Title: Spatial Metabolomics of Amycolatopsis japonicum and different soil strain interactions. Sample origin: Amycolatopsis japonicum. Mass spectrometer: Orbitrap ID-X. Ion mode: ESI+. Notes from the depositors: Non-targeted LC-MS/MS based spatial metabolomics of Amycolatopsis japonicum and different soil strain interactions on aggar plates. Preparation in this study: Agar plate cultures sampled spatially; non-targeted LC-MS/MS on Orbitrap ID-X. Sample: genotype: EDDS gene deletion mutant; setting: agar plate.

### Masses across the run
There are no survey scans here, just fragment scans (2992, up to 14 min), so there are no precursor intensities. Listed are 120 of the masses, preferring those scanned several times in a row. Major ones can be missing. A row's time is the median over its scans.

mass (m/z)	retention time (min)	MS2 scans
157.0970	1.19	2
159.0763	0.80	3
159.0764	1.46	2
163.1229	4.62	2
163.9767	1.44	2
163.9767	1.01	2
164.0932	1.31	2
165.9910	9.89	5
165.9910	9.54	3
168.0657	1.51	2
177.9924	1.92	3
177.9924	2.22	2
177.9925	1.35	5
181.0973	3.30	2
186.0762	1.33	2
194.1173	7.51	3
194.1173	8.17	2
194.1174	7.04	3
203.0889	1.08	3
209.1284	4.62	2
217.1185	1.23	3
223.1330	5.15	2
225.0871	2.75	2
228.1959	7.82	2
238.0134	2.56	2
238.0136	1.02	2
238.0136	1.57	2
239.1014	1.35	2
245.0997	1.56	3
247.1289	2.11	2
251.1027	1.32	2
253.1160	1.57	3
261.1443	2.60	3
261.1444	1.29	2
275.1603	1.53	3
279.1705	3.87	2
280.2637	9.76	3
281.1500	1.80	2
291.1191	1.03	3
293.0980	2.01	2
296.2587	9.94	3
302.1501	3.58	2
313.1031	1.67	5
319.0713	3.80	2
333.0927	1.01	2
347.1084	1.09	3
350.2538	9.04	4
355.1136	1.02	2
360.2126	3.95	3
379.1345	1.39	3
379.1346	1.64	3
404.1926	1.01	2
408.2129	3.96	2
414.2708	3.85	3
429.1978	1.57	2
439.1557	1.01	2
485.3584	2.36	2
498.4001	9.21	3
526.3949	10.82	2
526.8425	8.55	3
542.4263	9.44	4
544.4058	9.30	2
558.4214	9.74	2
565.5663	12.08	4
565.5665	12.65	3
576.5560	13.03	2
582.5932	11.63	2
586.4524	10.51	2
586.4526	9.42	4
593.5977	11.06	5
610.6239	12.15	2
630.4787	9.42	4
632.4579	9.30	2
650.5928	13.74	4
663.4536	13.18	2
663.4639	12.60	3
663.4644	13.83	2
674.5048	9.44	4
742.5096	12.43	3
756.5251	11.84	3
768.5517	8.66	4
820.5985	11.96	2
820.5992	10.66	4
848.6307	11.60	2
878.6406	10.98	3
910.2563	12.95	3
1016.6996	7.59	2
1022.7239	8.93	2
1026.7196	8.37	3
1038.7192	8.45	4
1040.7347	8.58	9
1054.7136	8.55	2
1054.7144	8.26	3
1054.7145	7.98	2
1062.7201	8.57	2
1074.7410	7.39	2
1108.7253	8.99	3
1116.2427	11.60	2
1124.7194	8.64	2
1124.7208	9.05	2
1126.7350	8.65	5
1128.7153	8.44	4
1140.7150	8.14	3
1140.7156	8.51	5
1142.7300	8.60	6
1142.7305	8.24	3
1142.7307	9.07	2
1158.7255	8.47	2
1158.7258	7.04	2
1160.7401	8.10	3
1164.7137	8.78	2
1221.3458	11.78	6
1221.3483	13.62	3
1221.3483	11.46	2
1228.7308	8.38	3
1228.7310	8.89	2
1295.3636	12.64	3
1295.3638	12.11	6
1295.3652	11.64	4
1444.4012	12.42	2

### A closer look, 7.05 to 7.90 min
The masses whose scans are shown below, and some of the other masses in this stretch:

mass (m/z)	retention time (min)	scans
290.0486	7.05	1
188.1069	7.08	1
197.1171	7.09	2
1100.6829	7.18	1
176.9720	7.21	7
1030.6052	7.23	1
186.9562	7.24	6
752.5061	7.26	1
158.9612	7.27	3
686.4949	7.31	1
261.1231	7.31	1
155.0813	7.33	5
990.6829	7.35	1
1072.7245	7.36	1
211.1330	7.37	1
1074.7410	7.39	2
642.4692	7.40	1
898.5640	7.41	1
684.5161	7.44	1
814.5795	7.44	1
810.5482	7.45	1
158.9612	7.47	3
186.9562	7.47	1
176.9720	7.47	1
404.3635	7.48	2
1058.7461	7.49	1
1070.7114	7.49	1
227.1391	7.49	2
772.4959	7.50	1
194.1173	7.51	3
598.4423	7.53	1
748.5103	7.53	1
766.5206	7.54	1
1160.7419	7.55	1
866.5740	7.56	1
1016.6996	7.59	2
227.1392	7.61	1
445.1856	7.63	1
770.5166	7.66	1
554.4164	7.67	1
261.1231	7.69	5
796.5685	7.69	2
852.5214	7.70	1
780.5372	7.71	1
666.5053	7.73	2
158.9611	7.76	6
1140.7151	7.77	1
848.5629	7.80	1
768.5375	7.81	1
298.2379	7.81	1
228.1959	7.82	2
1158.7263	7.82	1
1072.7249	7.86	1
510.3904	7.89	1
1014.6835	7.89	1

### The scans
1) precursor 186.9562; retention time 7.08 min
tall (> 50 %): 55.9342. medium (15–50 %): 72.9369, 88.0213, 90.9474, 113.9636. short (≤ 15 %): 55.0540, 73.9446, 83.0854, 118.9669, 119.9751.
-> Likely inorganic or metal-containing ion.

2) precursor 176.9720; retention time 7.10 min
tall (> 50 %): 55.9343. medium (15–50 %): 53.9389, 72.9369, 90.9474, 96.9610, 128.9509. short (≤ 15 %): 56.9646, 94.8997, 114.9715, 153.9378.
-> Likely inorganic or metal-containing ion.

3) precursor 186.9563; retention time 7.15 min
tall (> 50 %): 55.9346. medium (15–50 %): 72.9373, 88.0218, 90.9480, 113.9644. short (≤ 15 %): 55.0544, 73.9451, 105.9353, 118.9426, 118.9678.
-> Likely inorganic or metal-containing ion.

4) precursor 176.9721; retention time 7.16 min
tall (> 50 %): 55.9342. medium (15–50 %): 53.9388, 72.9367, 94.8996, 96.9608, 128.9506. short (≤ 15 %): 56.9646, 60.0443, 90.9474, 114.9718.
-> Likely inorganic or metal-containing ion.

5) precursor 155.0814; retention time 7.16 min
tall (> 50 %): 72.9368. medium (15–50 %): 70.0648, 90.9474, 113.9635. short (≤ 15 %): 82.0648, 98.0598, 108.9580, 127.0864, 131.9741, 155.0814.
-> Tentative composition C7H11N2O2+. Some main peaks are unassigned, so the spectrum may be mixed.

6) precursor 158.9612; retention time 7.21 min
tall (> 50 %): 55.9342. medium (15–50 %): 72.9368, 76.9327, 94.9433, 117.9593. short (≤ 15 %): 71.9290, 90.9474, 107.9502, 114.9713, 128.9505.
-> Likely inorganic or metal-containing ion.

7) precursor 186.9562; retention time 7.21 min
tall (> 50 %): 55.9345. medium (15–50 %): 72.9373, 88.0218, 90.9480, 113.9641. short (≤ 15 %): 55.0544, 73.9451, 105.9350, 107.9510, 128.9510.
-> Likely inorganic or metal-containing ion.

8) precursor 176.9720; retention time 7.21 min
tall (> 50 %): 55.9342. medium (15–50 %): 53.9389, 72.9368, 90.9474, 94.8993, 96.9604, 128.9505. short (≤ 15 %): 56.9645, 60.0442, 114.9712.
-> Likely inorganic or metal-containing ion.

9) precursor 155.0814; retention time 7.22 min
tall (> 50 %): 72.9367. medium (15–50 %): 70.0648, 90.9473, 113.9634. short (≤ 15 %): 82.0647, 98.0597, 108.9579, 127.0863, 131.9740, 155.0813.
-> Tentative composition C7H11N2O2+. Some main peaks are unassigned, so the spectrum may be mixed.

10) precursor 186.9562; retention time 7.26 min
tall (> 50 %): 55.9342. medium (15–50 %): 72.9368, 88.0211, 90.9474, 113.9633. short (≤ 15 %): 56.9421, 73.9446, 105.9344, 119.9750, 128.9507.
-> Likely inorganic or metal-containing ion.

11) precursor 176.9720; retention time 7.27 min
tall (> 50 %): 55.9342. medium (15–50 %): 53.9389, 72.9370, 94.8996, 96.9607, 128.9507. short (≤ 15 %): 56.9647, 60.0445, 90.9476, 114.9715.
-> Likely inorganic or metal-containing ion.

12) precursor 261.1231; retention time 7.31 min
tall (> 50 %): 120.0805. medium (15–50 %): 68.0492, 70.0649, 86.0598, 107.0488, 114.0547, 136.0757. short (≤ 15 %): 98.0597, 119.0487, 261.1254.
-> The ion is C14H17N2O3+. Class: Carboxylic acids and derivatives.
Peak assignments: m/z 68.0492 C4H6N+; m/z 70.0649 C4H8N+; m/z 86.0598 C4H8NO+; m/z 98.0597 C5H8NO+; m/z 107.0488 C7H7O+; m/z 114.0547 C5H8NO2+; m/z 119.0487 C8H7O+; m/z 120.0805 C8H10N+; m/z 136.0757 C8H10NO+; m/z 261.1254 precursor

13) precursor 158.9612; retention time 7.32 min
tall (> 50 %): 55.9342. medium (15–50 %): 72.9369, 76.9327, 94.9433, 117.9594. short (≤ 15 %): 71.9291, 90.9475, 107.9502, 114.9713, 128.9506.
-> Likely inorganic or metal-containing ion.

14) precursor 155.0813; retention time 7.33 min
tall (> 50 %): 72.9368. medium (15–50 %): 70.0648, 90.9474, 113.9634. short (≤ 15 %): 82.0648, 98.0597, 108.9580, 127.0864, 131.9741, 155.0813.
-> Tentative composition C7H11N2O2+. Some main peaks are unassigned, so the spectrum may be mixed.

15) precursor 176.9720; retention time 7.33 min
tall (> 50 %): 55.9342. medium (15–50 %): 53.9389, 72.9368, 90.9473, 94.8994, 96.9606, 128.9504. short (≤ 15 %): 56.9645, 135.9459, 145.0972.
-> Likely inorganic or metal-containing ion.

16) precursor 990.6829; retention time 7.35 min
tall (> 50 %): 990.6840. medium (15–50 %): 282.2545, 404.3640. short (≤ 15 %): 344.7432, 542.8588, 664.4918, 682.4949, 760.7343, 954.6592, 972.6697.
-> Precursor loses H2O to 972.6697, 2 H2O to 954.6592. Formula: undetermined. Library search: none.

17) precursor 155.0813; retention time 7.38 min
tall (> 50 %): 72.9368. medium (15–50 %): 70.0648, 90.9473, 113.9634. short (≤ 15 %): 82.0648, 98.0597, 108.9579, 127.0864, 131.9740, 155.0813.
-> Tentative composition C7H11N2O2+. Some main peaks are unassigned, so the spectrum may be mixed.

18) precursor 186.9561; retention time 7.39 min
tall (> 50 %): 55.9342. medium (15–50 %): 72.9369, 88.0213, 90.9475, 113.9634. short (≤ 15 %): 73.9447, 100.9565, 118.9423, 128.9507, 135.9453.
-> Likely inorganic or metal-containing ion.

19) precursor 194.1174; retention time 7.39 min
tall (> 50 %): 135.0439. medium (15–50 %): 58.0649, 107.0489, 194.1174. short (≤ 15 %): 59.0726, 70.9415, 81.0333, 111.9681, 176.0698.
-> Tentatively (4-carboxyphenyl)methyl-trimethylazanium, C[N+](C)(C)Cc1ccc(C(=O)O)cc1 (C11H16NO2, [M]+).
Peak assignments: m/z 58.0649 C3H8N+; m/z 81.0333 C5H5O+; m/z 107.0489 C7H7O+; m/z 135.0439 C8H7O2+; m/z 194.1174 precursor
Ranked candidates for C11H16NO2 [M]+: (4-carboxyphenyl)methyl-trimethylazanium, C[N+](C)(C)Cc1ccc(C(=O)O)cc1: 0.57; (3-carboxyphenyl)methyl-trimethylazanium, C[N+](C)(C)Cc1cccc(C(=O)O)c1: 0.06; other: 0.37

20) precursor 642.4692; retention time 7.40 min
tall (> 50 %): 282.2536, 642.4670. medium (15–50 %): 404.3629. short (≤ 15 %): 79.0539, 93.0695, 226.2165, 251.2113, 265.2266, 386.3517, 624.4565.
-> Tentative composition C34H64N3O8+.
Peak assignments: m/z 226.2165 C14H28NO+; m/z 265.2266 C16H29N2O+; m/z 282.2536 C16H32N3O+; m/z 404.3629 C25H46N3O+; m/z 624.4565 C34H62N3O7+; m/z 642.4670 precursor

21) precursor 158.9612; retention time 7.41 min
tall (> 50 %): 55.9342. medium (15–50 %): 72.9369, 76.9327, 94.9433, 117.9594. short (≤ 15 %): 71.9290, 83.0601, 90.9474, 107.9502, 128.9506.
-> Likely inorganic or metal-containing ion.

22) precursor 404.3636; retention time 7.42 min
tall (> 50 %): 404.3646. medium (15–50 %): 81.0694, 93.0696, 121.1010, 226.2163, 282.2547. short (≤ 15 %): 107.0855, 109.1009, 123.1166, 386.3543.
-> The ion is C25H46N3O+.
Peak assignments: m/z 81.0694 C6H9+; m/z 93.0696 C7H9+; m/z 107.0855 C8H11+; m/z 109.1009 C8H13+; m/z 121.1010 C9H13+; m/z 123.1166 C9H15+; m/z 226.2163 C14H28NO+; m/z 404.3646 precursor

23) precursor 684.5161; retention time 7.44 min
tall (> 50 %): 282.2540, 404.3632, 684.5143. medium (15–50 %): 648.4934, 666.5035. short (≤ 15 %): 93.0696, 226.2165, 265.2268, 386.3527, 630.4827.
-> Precursor loses H2O to 666.5035, 2 H2O to 648.4934, 3 H2O to 630.4827. Formula candidates: C37H70N3O8+, score 0.27. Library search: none.

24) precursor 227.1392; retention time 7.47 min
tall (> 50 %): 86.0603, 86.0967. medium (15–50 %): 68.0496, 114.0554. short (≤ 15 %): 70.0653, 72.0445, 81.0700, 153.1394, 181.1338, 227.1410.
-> Level 3: C11H18N2O3 | [M+H]+ | cyclo(L-Leu-L-4-Hyp) or isomer | CC(C)CC1NC(=O)C2CC(O)CN2C1=O.
Peak assignments: m/z 68.0496 C4H6N+; m/z 70.0653 C4H8N+; m/z 72.0445 C3H6NO+; m/z 81.0700 C6H9+; m/z 86.0603 C4H8NO+; m/z 86.0967 C5H12N+; m/z 114.0554 C5H8NO2+; m/z 181.1338 C10H17N2O+; m/z 227.1410 precursor

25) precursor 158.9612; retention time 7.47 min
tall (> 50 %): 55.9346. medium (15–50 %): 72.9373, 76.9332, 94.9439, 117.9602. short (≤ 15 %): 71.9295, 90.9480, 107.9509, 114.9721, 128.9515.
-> Likely inorganic or metal-containing ion.

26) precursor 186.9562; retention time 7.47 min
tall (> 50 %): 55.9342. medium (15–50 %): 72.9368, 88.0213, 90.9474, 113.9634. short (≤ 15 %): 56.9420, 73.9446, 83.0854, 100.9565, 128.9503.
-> Likely inorganic or metal-containing ion.

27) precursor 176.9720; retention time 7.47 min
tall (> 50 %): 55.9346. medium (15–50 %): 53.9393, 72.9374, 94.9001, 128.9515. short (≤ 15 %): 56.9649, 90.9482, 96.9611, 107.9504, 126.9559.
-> Likely inorganic or metal-containing ion.

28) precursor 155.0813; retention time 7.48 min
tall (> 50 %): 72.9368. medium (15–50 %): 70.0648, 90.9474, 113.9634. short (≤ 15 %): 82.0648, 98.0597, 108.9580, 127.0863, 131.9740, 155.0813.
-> Tentative composition C7H11N2O2+. Some main peaks are unassigned, so the spectrum may be mixed.

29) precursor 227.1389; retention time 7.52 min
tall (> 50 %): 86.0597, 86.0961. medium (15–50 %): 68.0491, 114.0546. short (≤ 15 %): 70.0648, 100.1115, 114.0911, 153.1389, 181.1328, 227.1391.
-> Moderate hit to cyclo(L-Leu-L-4-Hyp), C1(CC(C)C)NC(=O)C2CC(O)CN2C1=O; C11H18N2O3 as [M+H]+. The formula is firmer than the structure.
Peak assignments: m/z 68.0491 C4H6N+; m/z 86.0597 C4H8NO+; m/z 86.0961 C5H12N+; m/z 114.0546 C5H8NO2+; m/z 114.0911 C6H12NO+; m/z 153.1389 C9H17N2+; m/z 181.1328 C10H17N2O+; m/z 227.1391 precursor

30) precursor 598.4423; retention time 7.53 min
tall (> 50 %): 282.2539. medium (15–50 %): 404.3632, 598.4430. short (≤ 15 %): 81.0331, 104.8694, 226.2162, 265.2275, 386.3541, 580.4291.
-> Likely formula C32H59N3O7 ([M+H]+, ion C32H60N3O7+).
Peak assignments: m/z 226.2162 C14H28NO+; m/z 282.2539 C16H32N3O+; m/z 404.3632 C25H46N3O+; m/z 580.4291 C32H58N3O6+; m/z 598.4430 precursor

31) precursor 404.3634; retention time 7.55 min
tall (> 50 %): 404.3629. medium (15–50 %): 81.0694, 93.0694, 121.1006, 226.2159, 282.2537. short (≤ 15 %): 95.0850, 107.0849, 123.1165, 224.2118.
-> The ion is C25H46N3O+.
Peak assignments: m/z 81.0694 C6H9+; m/z 93.0694 C7H9+; m/z 95.0850 C7H11+; m/z 107.0849 C8H11+; m/z 121.1006 C9H13+; m/z 123.1165 C9H15+; m/z 224.2118 C13H26N3+; m/z 226.2159 C14H28NO+; m/z 282.2537 C16H32N3O+; m/z 404.3629 precursor

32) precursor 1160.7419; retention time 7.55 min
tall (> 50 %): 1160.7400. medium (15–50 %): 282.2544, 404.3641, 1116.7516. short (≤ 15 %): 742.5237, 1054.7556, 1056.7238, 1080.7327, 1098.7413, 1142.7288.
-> Precursor loses H2O to 1142.7288, CO2 to 1116.7516. Formula: undetermined. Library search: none.

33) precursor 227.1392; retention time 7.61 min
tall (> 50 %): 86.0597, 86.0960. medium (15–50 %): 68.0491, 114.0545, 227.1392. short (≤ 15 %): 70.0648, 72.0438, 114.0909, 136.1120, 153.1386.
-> Level 3: C11H18N2O3 | [M+H]+ | cyclo(L-Leu-L-4-Hyp) or isomer | CC(C)CC1NC(=O)C2CC(O)CN2C1=O.
Peak assignments: m/z 68.0491 C4H6N+; m/z 70.0648 C4H8N+; m/z 72.0438 C3H6NO+; m/z 86.0597 C4H8NO+; m/z 86.0960 C5H12N+; m/z 114.0545 C5H8NO2+; m/z 114.0909 C6H12NO+; m/z 136.1120 C9H14N+; m/z 153.1386 C9H17N2+; m/z 227.1392 precursor

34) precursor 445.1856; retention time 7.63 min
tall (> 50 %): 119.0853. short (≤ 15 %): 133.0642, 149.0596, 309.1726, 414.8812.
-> The ion is C24H29O8+.
Peak assignments: m/z 119.0853 C9H11+; m/z 133.0642 C9H9O+; m/z 149.0596 C9H9O2+

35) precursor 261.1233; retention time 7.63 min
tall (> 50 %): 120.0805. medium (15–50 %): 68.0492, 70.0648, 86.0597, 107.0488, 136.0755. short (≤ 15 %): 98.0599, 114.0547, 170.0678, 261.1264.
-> The ion is C14H17N2O3+. Class: Carboxylic acids and derivatives.
Peak assignments: m/z 68.0492 C4H6N+; m/z 70.0648 C4H8N+; m/z 86.0597 C4H8NO+; m/z 98.0599 C5H8NO+; m/z 107.0488 C7H7O+; m/z 114.0547 C5H8NO2+; m/z 120.0805 C8H10N+; m/z 136.0755 C8H10NO+

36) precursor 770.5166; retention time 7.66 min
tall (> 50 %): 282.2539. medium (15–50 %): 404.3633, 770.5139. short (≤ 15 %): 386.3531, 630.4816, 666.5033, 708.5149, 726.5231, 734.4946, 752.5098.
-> Precursor loses 2 H2O to 734.4946, CO2 to 726.5231. Formula: undetermined. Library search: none.

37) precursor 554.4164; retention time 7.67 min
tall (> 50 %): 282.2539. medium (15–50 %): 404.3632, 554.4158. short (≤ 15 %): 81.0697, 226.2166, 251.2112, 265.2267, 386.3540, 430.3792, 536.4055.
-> Formula candidates: C30H56N3O6+, score 0.84. Top candidate: [M+H]+ of C30H55N3O6. If C30H56N3O6+: fragments: 536.4055 C30H54N3O5+, 404.3632 C25H46N3O+, 282.2539 C16H32N3O+, 226.2166 C14H28NO+. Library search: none.

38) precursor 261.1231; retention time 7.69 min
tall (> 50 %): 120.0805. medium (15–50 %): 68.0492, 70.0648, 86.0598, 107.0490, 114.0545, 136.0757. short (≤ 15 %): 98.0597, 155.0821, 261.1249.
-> The ion is C14H17N2O3+. Class: Carboxylic acids and derivatives.
Peak assignments: m/z 68.0492 C4H6N+; m/z 70.0648 C4H8N+; m/z 86.0598 C4H8NO+; m/z 98.0597 C5H8NO+; m/z 107.0490 C7H7O+; m/z 114.0545 C5H8NO2+; m/z 120.0805 C8H10N+; m/z 136.0757 C8H10NO+; m/z 261.1249 precursor

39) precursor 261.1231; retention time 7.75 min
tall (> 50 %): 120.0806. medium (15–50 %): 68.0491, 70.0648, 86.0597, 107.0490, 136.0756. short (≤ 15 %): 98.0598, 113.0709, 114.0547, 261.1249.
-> The ion is C14H17N2O3+. Class: Carboxylic acids and derivatives.
Peak assignments: m/z 68.0491 C4H6N+; m/z 70.0648 C4H8N+; m/z 86.0597 C4H8NO+; m/z 98.0598 C5H8NO+; m/z 107.0490 C7H7O+; m/z 113.0709 C5H9N2O+; m/z 114.0547 C5H8NO2+; m/z 120.0806 C8H10N+; m/z 136.0756 C8H10NO+; m/z 261.1249 precursor

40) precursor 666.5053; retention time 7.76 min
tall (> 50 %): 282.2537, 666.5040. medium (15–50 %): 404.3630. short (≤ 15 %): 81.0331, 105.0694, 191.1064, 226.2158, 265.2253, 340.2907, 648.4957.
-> Formula candidates: C35H73NO8P+, score 0.85; C37H68N3O7+, score 0.09. Top candidate: [M+H]+ of C35H72NO8P. If C35H73NO8P+: peaks explained: 648.4957 C35H71NO7P+, 81.0331 C5H5O+. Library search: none.

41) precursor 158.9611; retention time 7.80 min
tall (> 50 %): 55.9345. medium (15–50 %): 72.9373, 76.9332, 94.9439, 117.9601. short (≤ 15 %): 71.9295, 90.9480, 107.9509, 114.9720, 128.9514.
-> Likely inorganic or metal-containing ion.

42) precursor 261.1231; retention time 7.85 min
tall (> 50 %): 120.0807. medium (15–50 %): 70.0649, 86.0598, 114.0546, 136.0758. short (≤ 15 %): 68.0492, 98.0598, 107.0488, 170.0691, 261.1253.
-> The ion is C14H17N2O3+. Class: Carboxylic acids and derivatives.
Peak assignments: m/z 68.0492 C4H6N+; m/z 70.0649 C4H8N+; m/z 86.0598 C4H8NO+; m/z 98.0598 C5H8NO+; m/z 107.0488 C7H7O+; m/z 114.0546 C5H8NO2+; m/z 120.0807 C8H10N+; m/z 136.0758 C8H10NO+; m/z 261.1253 precursor

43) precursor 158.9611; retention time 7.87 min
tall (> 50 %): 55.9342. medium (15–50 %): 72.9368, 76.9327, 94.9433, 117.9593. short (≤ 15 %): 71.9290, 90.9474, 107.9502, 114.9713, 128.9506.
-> Likely inorganic or metal-containing ion.

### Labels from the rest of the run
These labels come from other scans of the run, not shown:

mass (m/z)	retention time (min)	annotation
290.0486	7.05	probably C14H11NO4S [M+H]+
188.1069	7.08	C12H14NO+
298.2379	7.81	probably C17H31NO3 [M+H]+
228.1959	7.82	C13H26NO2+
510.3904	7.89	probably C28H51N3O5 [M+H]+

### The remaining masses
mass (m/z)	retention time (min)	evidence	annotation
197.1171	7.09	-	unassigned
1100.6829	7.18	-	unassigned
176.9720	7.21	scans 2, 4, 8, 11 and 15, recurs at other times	probably an inorganic or metal-containing ion (perhaps background, or a peak's tail)
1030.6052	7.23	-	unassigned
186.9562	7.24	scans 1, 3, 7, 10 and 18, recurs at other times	probably an inorganic or metal-containing ion (perhaps background, or a peak's tail)
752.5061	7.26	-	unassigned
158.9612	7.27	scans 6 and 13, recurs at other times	probably an inorganic or metal-containing ion (perhaps background, or a peak's tail)
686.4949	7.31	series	likely a PEG-type polymer or detergent, in a series with steps of C2H4O
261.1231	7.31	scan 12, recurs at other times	C14H17N2O3+ (perhaps background, or a peak's tail)
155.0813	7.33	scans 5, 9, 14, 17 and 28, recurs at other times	tentatively C7H11N2O2+ (the spectrum may be mixed) (perhaps background, or a peak's tail)
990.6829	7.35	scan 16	unassigned
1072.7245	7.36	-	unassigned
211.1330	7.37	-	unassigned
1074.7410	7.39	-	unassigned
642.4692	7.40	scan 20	tentatively C34H64N3O8+
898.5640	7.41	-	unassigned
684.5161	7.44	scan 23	unassigned
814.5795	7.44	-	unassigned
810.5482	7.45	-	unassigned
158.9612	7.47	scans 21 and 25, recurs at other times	probably an inorganic or metal-containing ion (perhaps background, or a peak's tail)
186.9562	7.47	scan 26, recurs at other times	probably an inorganic or metal-containing ion (perhaps background, or a peak's tail)
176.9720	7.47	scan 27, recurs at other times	probably an inorganic or metal-containing ion (perhaps background, or a peak's tail)
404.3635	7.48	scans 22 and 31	C25H46N3O+
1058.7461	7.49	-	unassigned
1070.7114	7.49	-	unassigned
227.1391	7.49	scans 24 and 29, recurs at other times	tentatively cyclo(L-Leu-L-4-Hyp) or an isomer, C11H18N2O3 [M+H]+ (perhaps background, or a peak's tail)
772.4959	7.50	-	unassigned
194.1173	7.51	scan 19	tentatively (4-carboxyphenyl)methyl-trimethylazanium, C11H16NO2 [M]+, usually a lab contaminant
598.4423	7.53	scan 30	probably C32H59N3O7 [M+H]+
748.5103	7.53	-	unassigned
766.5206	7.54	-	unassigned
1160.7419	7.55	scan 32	unassigned
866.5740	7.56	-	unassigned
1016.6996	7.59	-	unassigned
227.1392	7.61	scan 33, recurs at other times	tentatively cyclo(L-Leu-L-4-Hyp) or an isomer, C11H18N2O3 [M+H]+ (perhaps background, or a peak's tail)
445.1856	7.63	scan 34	C24H29O8+
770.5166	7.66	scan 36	unassigned
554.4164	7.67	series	likely a PEG-type polymer or detergent, in a series with steps of C2H4O
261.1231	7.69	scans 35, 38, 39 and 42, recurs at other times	C14H17N2O3+ (perhaps background, or a peak's tail)
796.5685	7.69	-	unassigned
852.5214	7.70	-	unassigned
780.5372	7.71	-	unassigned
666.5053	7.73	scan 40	unassigned
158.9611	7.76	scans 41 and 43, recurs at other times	probably an inorganic or metal-containing ion (perhaps background, or a peak's tail)
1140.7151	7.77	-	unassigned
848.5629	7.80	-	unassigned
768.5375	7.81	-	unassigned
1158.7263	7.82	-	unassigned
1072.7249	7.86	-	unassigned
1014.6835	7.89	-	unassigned